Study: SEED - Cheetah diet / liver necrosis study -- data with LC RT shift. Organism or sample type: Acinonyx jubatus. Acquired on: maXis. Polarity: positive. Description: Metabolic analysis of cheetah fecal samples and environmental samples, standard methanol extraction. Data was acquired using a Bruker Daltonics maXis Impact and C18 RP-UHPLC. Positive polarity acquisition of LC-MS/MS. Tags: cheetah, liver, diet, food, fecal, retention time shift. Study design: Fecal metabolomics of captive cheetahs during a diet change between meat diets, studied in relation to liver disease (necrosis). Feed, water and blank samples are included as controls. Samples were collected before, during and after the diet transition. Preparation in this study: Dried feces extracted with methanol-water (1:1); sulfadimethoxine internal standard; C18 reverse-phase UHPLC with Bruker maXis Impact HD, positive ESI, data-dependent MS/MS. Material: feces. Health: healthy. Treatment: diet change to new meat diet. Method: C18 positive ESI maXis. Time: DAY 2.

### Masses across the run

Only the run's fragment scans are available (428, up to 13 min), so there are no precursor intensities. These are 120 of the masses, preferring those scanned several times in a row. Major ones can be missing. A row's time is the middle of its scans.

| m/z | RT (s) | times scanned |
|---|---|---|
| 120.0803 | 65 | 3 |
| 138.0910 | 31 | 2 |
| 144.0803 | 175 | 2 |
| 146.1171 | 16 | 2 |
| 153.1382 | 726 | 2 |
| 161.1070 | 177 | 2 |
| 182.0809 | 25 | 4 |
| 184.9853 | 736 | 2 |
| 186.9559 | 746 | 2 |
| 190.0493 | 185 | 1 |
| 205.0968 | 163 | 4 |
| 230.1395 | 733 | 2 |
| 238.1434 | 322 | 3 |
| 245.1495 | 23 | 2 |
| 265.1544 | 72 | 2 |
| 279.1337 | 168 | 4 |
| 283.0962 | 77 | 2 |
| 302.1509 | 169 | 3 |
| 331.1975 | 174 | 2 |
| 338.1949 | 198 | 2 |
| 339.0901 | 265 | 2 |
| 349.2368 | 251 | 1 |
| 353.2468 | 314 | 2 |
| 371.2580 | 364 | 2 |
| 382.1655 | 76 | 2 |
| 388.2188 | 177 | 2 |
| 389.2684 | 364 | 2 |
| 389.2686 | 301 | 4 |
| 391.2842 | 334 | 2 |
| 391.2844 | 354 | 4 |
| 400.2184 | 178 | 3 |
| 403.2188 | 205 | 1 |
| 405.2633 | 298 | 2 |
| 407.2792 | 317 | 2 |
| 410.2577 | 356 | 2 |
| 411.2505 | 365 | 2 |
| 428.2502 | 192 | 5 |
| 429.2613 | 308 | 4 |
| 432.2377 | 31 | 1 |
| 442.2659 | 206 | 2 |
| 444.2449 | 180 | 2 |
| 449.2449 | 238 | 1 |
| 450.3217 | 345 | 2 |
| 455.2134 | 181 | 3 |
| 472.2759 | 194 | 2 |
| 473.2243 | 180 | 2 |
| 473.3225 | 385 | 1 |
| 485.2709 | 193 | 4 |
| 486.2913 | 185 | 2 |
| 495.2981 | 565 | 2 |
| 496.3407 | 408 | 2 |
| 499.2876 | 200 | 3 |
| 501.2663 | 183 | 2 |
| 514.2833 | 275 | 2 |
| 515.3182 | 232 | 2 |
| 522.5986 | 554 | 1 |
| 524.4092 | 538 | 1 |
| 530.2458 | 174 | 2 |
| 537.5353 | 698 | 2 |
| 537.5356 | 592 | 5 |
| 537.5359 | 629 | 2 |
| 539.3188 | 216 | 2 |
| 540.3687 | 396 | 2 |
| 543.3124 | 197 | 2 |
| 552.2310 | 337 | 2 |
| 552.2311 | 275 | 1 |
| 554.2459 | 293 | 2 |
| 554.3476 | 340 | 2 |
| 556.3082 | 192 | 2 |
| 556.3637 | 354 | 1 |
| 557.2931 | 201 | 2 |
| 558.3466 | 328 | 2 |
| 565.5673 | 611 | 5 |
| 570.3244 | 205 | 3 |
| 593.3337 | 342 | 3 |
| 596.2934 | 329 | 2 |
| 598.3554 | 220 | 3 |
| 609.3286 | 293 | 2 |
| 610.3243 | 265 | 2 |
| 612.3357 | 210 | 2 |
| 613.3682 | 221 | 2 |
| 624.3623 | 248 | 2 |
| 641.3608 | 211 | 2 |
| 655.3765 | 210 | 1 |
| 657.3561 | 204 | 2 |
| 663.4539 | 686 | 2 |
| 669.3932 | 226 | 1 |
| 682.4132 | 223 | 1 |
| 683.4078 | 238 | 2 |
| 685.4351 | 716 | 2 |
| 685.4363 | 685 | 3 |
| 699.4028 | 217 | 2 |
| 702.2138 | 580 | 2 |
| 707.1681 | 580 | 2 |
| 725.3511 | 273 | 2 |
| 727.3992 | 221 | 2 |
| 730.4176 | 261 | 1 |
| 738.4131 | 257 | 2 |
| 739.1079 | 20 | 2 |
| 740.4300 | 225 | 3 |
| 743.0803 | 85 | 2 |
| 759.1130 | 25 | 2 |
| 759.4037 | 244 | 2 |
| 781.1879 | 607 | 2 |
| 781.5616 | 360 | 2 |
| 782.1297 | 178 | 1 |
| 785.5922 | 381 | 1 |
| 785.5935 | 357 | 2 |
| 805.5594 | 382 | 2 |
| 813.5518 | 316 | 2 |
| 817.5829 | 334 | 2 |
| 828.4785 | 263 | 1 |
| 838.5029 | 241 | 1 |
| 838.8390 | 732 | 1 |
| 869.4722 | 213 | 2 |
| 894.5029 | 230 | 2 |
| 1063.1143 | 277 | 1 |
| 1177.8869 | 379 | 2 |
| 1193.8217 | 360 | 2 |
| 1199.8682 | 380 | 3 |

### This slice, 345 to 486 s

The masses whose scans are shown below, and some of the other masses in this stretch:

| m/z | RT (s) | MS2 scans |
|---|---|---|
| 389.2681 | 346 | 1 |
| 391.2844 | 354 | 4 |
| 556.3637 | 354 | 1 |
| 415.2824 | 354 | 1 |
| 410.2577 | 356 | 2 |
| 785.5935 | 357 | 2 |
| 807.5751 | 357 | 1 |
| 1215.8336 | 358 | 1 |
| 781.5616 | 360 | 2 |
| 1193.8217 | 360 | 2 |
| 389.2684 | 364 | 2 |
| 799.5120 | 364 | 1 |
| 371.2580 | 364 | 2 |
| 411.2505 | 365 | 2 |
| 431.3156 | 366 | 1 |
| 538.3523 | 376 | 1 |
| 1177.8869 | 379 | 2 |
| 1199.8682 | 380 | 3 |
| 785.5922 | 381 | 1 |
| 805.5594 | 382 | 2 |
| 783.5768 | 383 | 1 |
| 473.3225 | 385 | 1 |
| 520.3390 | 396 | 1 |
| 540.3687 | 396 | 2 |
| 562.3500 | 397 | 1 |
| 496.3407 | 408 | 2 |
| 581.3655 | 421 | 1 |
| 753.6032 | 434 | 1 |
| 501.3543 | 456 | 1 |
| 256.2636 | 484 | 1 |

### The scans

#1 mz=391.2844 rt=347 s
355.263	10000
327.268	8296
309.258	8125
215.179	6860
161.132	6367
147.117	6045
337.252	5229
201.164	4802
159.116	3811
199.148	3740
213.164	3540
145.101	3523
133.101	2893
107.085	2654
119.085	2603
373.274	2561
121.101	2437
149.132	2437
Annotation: C24H38O4, seen as [M+H]+. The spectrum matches 12-Ketolithocholic acid, CC(CCC(=O)O)C1CCC2C3CCC4CC(O)CCC4(C)C3CC(=O)C12C (MSI level 2).
Annotated peaks:
- 107.085 = C8H11+
- 119.085 = C9H11+
- 121.101 = C9H13+
- 133.101 = C10H13+
- 145.101 = C11H13+
- 147.117 = C11H15+
- 149.132 = C11H17+
- 159.116 = C12H15+
- 161.132 = C12H17+
- 199.148 = C15H19+ loss of C9H20O4
- 201.164 = C15H21+ loss of C9H18O4
- 213.164 = C16H21+ loss of C8H18O4
- 215.179 = C16H23+ loss of C8H16O4
- 309.258 = C23H33+
- 327.268 = C23H35O+ loss of CH2O2 + H2O
- 337.252 = C24H33O+ loss of 3 H2O
- 355.263 = C24H35O2+ loss of 2 H2O
- 373.274 = C24H37O3+ loss of H2O

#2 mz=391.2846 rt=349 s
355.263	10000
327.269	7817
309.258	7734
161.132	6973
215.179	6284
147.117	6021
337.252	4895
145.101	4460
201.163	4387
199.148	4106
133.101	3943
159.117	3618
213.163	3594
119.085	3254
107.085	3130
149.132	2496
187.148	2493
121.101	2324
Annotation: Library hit: 12-Ketolithocholic acid; C24H38O4; [M+H]+; CC(CCC(=O)O)C1CCC2C3CCC4CC(O)CCC4(C)C3CC(=O)C12C.
Annotated peaks:
- 107.085 = C8H11+
- 119.085 = C9H11+
- 121.101 = C9H13+
- 133.101 = C10H13+
- 145.101 = C11H13+
- 147.117 = C11H15+
- 149.132 = C11H17+
- 159.117 = C12H15+
- 161.132 = C12H17+
- 187.148 = C14H19+
- 199.148 = C15H19+ loss of C9H20O4
- 201.163 = C15H21+ loss of C9H18O4
- 213.163 = C16H21+ loss of C8H18O4
- 215.179 = C16H23+ loss of C8H16O4
- 309.258 = C23H33+
- 327.269 = C23H35O+ loss of CH2O2 + H2O
- 337.252 = C24H33O+ loss of 3 H2O
- 355.263 = C24H35O2+ loss of 2 H2O

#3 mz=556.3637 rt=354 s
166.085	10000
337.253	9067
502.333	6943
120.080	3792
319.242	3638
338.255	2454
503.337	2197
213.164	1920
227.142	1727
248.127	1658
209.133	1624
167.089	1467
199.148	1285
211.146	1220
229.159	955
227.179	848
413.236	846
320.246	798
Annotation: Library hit: Phe-CA; C33H49NO6; [M+H]+; CC(CCC(=O)NC(Cc1ccccc1)C(=O)O)C1CCC2C3C(O)CC4CC(O)CCC4(C)C3CC(O)C12C.
Annotated peaks:
- 120.080 = C8H10N+ phenylalanine immonium
- 166.085 = C9H12NO2+ (*NC(Cc1ccccc1)C(=O)O)
- 199.148 = C15H19+
- 209.133 = C16H17+
- 211.146 = C16H19+
- 213.164 = C16H21+
- 227.142 = C16H19O+
- 227.179 = C17H23+
- 229.159 = C16H21O+
- 248.127 = C14H18NO3+ (*C(C)CCC(=O)NC(Cc1ccccc1)C(=O)O)
- 319.242 = C24H31+
- 337.253 = C24H33O+
- 502.333 = C33H44NO3+ loss of 3 H2O

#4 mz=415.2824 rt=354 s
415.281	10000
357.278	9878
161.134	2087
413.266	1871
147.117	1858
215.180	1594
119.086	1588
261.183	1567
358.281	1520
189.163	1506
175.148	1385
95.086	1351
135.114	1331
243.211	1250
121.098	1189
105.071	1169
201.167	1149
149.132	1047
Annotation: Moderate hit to ChenoDeoxyCholic acid, OC(=O)CCC(C)C1CCC2C3C(O)CC4CC(O)CCC4(C)C3CCC12C; C24H40O4 as [M+Na]+. The formula is firmer than the structure. The isomer Isodeoxycholic acid (CC(CCC(=O)O)C1CCC2C3C(O)CC4CCCCC4(C)C3CC(O)C12C) fits about as well.
Annotated peaks:
- 95.086 = C7H11+
- 119.086 = C9H11+
- 147.117 = C11H15+
- 149.132 = C11H17+
- 175.148 = C13H19+
- 189.163 = C14H21+
- 215.180 = C16H23+
- 243.211 = C18H27+ loss of C6H13NaO4
- 357.278 = C24H37O2+
- 415.281 = precursor

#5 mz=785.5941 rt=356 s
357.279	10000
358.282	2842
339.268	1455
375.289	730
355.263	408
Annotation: Elutes with scan 4, and together they fit one molecule, C24H40O4, as [M+Na]+ there and [2M+H]+ here. That would make the ion C48H81O8+.
Annotated peaks:
- 339.268 = C24H35O+
- 355.263 = C24H35O2+
- 357.279 = C24H37O2+
- 375.289 = C24H39O3+

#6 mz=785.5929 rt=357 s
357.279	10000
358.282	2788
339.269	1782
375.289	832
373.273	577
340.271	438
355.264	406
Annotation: Elutes with scan 4, and together they fit one molecule, C24H40O4, as [M+Na]+ there and [2M+H]+ here. The ion is then C48H81O8+.
Annotated peaks:
- 339.269 = C24H35O+
- 355.264 = C24H35O2+
- 357.279 = C24H37O2+
- 373.273 = C24H37O3+
- 375.289 = C24H39O3+

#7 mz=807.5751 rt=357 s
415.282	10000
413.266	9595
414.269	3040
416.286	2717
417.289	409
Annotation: Elutes with scan 4, and the two masses fit one molecule, C24H40O4, as [M+Na]+ there and [2M+Na]+ here. The ion is then C48H80NaO8+.

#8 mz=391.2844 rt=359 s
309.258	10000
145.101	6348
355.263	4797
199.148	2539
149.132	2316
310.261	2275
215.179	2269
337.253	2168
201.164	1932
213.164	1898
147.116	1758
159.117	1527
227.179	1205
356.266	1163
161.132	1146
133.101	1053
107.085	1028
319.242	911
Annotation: [M+H]+, C24H38O4, CC(CCC(=O)O)C1CCC2C3CCC4CC(O)CCC4(C)C3CC(=O)C12C, 12-Ketolithocholic acid [level 2]. Compound class: Lipids and lipid-like molecules / Steroids and steroid derivatives.
Annotated peaks:
- 107.085 = C8H11+
- 133.101 = C10H13+
- 145.101 = C11H13+
- 147.116 = C11H15+
- 149.132 = C11H17+
- 159.117 = C12H15+
- 161.132 = C12H17+
- 199.148 = C15H19+ loss of C9H20O4
- 201.164 = C15H21+ loss of C9H18O4
- 213.164 = C16H21+ loss of C8H18O4
- 215.179 = C16H23+ loss of C8H16O4
- 227.179 = C17H23+ loss of C7H16O4
- 309.258 = C23H33+
- 319.242 = C24H31+
- 337.253 = C24H33O+ loss of 3 H2O
- 355.263 = C24H35O2+ loss of 2 H2O

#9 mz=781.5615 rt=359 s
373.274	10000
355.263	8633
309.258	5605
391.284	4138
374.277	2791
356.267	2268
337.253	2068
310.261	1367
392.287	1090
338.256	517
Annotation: Ion formula C48H77O8+; adduct and structure open. (p = 1.00). Likely class: Steroids and steroid derivatives.
Annotated peaks:
- 309.258 = C23H33+
- 337.253 = C24H33O+
- 355.263 = C24H35O2+
- 373.274 = C24H37O3+
- 391.284 = C24H39O4+

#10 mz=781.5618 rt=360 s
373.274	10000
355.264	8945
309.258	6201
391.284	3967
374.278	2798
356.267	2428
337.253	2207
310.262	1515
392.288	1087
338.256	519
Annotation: Ion formula C48H77O8+; adduct and structure open. (p = 1.00). Likely class: Steroids and steroid derivatives.
Annotated peaks:
- 309.258 = C23H33+
- 337.253 = C24H33O+
- 355.264 = C24H35O2+
- 373.274 = C24H37O3+
- 391.284 = C24H39O4+

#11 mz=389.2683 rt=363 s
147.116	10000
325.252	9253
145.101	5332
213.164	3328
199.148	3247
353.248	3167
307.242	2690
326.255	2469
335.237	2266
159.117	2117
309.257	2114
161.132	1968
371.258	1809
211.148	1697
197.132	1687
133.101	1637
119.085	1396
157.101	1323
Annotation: Ion formula C24H37O4+; adduct and structure open. (p = 1.00). Likely class: Steroids and steroid derivatives.
Annotated peaks:
- 119.085 = C9H11+
- 133.101 = C10H13+
- 145.101 = C11H13+
- 147.116 = C11H15+
- 157.101 = C12H13+
- 159.117 = C12H15+
- 161.132 = C12H17+
- 197.132 = C15H17+ loss of C9H20O4
- 199.148 = C15H19+ loss of C9H18O4
- 211.148 = C16H19+ loss of C8H18O4
- 213.164 = C16H21+ loss of C8H16O4
- 307.242 = C23H31+
- 309.257 = C23H33+ loss of CH4O4
- 325.252 = C23H33O+ loss of CH2O2 + H2O
- 335.237 = C24H31O+ loss of 3 H2O
- 353.248 = C24H33O2+ loss of 2 H2O
- 371.258 = C24H35O3+ loss of H2O

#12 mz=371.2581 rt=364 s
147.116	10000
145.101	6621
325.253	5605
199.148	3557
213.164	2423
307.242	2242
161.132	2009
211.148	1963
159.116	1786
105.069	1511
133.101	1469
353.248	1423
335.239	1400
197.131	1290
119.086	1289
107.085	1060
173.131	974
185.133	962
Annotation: Ion formula C24H35O3+; adduct and structure open. (p = 1.00). Likely class: Steroids and steroid derivatives.
Annotated peaks:
- 105.069 = C8H9+
- 107.085 = C8H11+
- 119.086 = C9H11+
- 133.101 = C10H13+
- 145.101 = C11H13+
- 147.116 = C11H15+
- 159.116 = C12H15+
- 161.132 = C12H17+
- 173.131 = C13H17+ loss of C11H18O3
- 185.133 = C14H17+ loss of C10H18O3
- 197.131 = C15H17+ loss of C9H18O3
- 199.148 = C15H19+ loss of C9H16O3
- 211.148 = C16H19+ loss of C8H16O3
- 213.164 = C16H21+ loss of C8H14O3
- 307.242 = C23H31+ loss of CH2O2 + H2O
- 325.253 = C23H33O+ loss of CH2O2
- 353.248 = C24H33O2+ loss of H2O

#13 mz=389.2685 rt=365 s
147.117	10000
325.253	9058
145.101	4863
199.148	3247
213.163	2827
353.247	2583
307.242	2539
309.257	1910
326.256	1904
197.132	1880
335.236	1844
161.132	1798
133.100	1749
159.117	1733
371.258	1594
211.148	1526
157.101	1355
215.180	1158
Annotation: Ion formula C24H37O4+; adduct and structure open. (p = 1.00). Likely class: Steroids and steroid derivatives.
Annotated peaks:
- 133.100 = C10H13+
- 145.101 = C11H13+
- 147.117 = C11H15+
- 157.101 = C12H13+
- 159.117 = C12H15+
- 161.132 = C12H17+
- 197.132 = C15H17+ loss of C9H20O4
- 199.148 = C15H19+ loss of C9H18O4
- 211.148 = C16H19+ loss of C8H18O4
- 213.163 = C16H21+ loss of C8H16O4
- 215.180 = C16H23+ loss of C8H14O4
- 307.242 = C23H31+
- 309.257 = C23H33+ loss of CH4O4
- 325.253 = C23H33O+ loss of CH2O2 + H2O
- 335.236 = C24H31O+ loss of 3 H2O
- 353.247 = C24H33O2+ loss of 2 H2O
- 371.258 = C24H35O3+ loss of H2O

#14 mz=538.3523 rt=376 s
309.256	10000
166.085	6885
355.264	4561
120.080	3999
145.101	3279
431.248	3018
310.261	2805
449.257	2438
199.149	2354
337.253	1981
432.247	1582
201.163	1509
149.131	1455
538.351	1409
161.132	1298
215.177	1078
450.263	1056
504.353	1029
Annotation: Likely formula C33H47NO5 ([M+H]+, ion C33H48NO5+). (p = 0.90). Likely class: Steroids and steroid derivatives.
Annotated peaks:
- 120.080 = C8H10N+
- 145.101 = C11H13+
- 149.131 = C11H17+
- 161.132 = C12H17+
- 166.085 = C9H12NO2+
- 201.163 = C15H21+
- 309.256 = C23H33+
- 337.253 = C24H33O+
- 355.264 = C24H35O2+ loss of C9H13NO3
- 449.257 = C28H35NO4+•
- 450.263 = C28H36NO4+ loss of C5H12O
- 538.351 = precursor
Possible structures for C33H47NO5 [M+H]+ (probability):
- 0.18 CC(CCC(=O)NC(Cc1ccccc1)C(=O)O)C1CCC2C3CCC4CC(O)CCC4(C)C3CC(=O)C12C (in silico)
- 0.82 not listed

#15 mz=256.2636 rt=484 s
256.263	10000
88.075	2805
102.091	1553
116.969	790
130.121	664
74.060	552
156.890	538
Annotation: Likely formula C16H33NO ([M+H]+, ion C16H34NO+). (p = 0.92).
Annotated peaks:
- 74.060 = C3H8NO+ loss of C13H26
- 88.075 = C4H10NO+ loss of C12H24
- 102.091 = C5H12NO+ loss of C11H22
- 130.121 = C7H16NO+ loss of C9H18
- 256.263 = precursor

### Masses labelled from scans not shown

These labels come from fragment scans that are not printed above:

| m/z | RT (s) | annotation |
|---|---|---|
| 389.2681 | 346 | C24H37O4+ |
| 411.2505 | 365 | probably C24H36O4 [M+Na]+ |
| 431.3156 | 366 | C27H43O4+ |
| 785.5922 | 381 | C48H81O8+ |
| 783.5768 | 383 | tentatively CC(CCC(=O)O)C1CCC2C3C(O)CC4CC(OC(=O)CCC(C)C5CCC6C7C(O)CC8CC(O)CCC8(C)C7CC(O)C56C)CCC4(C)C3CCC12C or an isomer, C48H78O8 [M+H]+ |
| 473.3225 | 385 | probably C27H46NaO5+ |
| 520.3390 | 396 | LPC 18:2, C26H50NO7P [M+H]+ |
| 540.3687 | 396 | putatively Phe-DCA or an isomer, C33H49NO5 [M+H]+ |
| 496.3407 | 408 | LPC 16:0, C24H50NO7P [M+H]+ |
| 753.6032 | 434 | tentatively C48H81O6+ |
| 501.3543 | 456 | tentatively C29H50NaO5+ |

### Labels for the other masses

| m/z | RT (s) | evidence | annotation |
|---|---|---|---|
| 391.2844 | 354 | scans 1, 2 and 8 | putatively 12-Ketolithocholic acid, C24H38O4 [M+H]+ |
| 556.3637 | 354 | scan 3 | putatively Phe-CA, C33H49NO6 [M+H]+ |
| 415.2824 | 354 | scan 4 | tentatively ChenoDeoxyCholic acid or an isomer, C24H40O4 [M+Na]+ |
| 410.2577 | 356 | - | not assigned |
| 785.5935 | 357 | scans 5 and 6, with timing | probably [2M+H]+ of the molecule that gives 415.2824 (tentatively ChenoDeoxyCholic acid or an isomer) |
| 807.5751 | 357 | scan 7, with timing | probably [2M+Na]+ of the molecule that gives 415.2824 (tentatively ChenoDeoxyCholic acid or an isomer) |
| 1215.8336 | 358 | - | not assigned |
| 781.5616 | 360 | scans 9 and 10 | C48H77O8+ |
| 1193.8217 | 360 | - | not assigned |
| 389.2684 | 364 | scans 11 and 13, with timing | probably [M+H]+ of the molecule that gives 411.2505 (C24H36O4) |
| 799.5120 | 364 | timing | probably [2M+Na]+ of the molecule that gives 411.2505 (C24H36O4) |
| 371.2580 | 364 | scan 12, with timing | probably [M+H-H2O]+ of the molecule that gives 411.2505 (C24H36O4) |
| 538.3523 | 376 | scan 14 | probably C33H47NO5 [M+H]+ |
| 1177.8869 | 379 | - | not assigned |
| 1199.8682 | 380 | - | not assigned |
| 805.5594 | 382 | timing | probably [M+Na]+ of the molecule that gives 783.5768 (C48H78O8) |
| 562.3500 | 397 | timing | probably [M+Na]+ of the molecule that gives 540.3687 (putatively Phe-DCA or an isomer) |
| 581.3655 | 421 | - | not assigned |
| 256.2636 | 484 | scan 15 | probably C16H33NO [M+H]+ |

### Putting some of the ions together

- At 354 s, 3 masses probably come from one molecule, tentatively ChenoDeoxyCholic acid or an isomer (C24H40O4): 415.2824 [M+Na]+, 785.5935 [2M+H]+ and 807.5751 [2M+Na]+.
- At 365 s, 4 masses probably come from one molecule, C24H36O4: 411.2505 [M+Na]+, 389.2684 [M+H]+, 371.2580 [M+H-H2O]+ and 799.5120 [2M+Na]+.
- At 383 s, 2 masses probably come from one molecule, tentatively CC(CCC(=O)O)C1CCC2C3C(O)CC4CC(OC(=O)CCC(C)C5CCC6C7C(O)CC8CC(O)CCC8(C)C7CC(O)C56C)CCC4(C)C3CCC12C or an isomer (C48H78O8): 783.5768 [M+H]+ and 805.5594 [M+Na]+.
- At 396 s, 2 masses probably come from one molecule, putatively Phe-DCA or an isomer (C33H49NO5): 540.3687 [M+H]+ and 562.3500 [M+Na]+.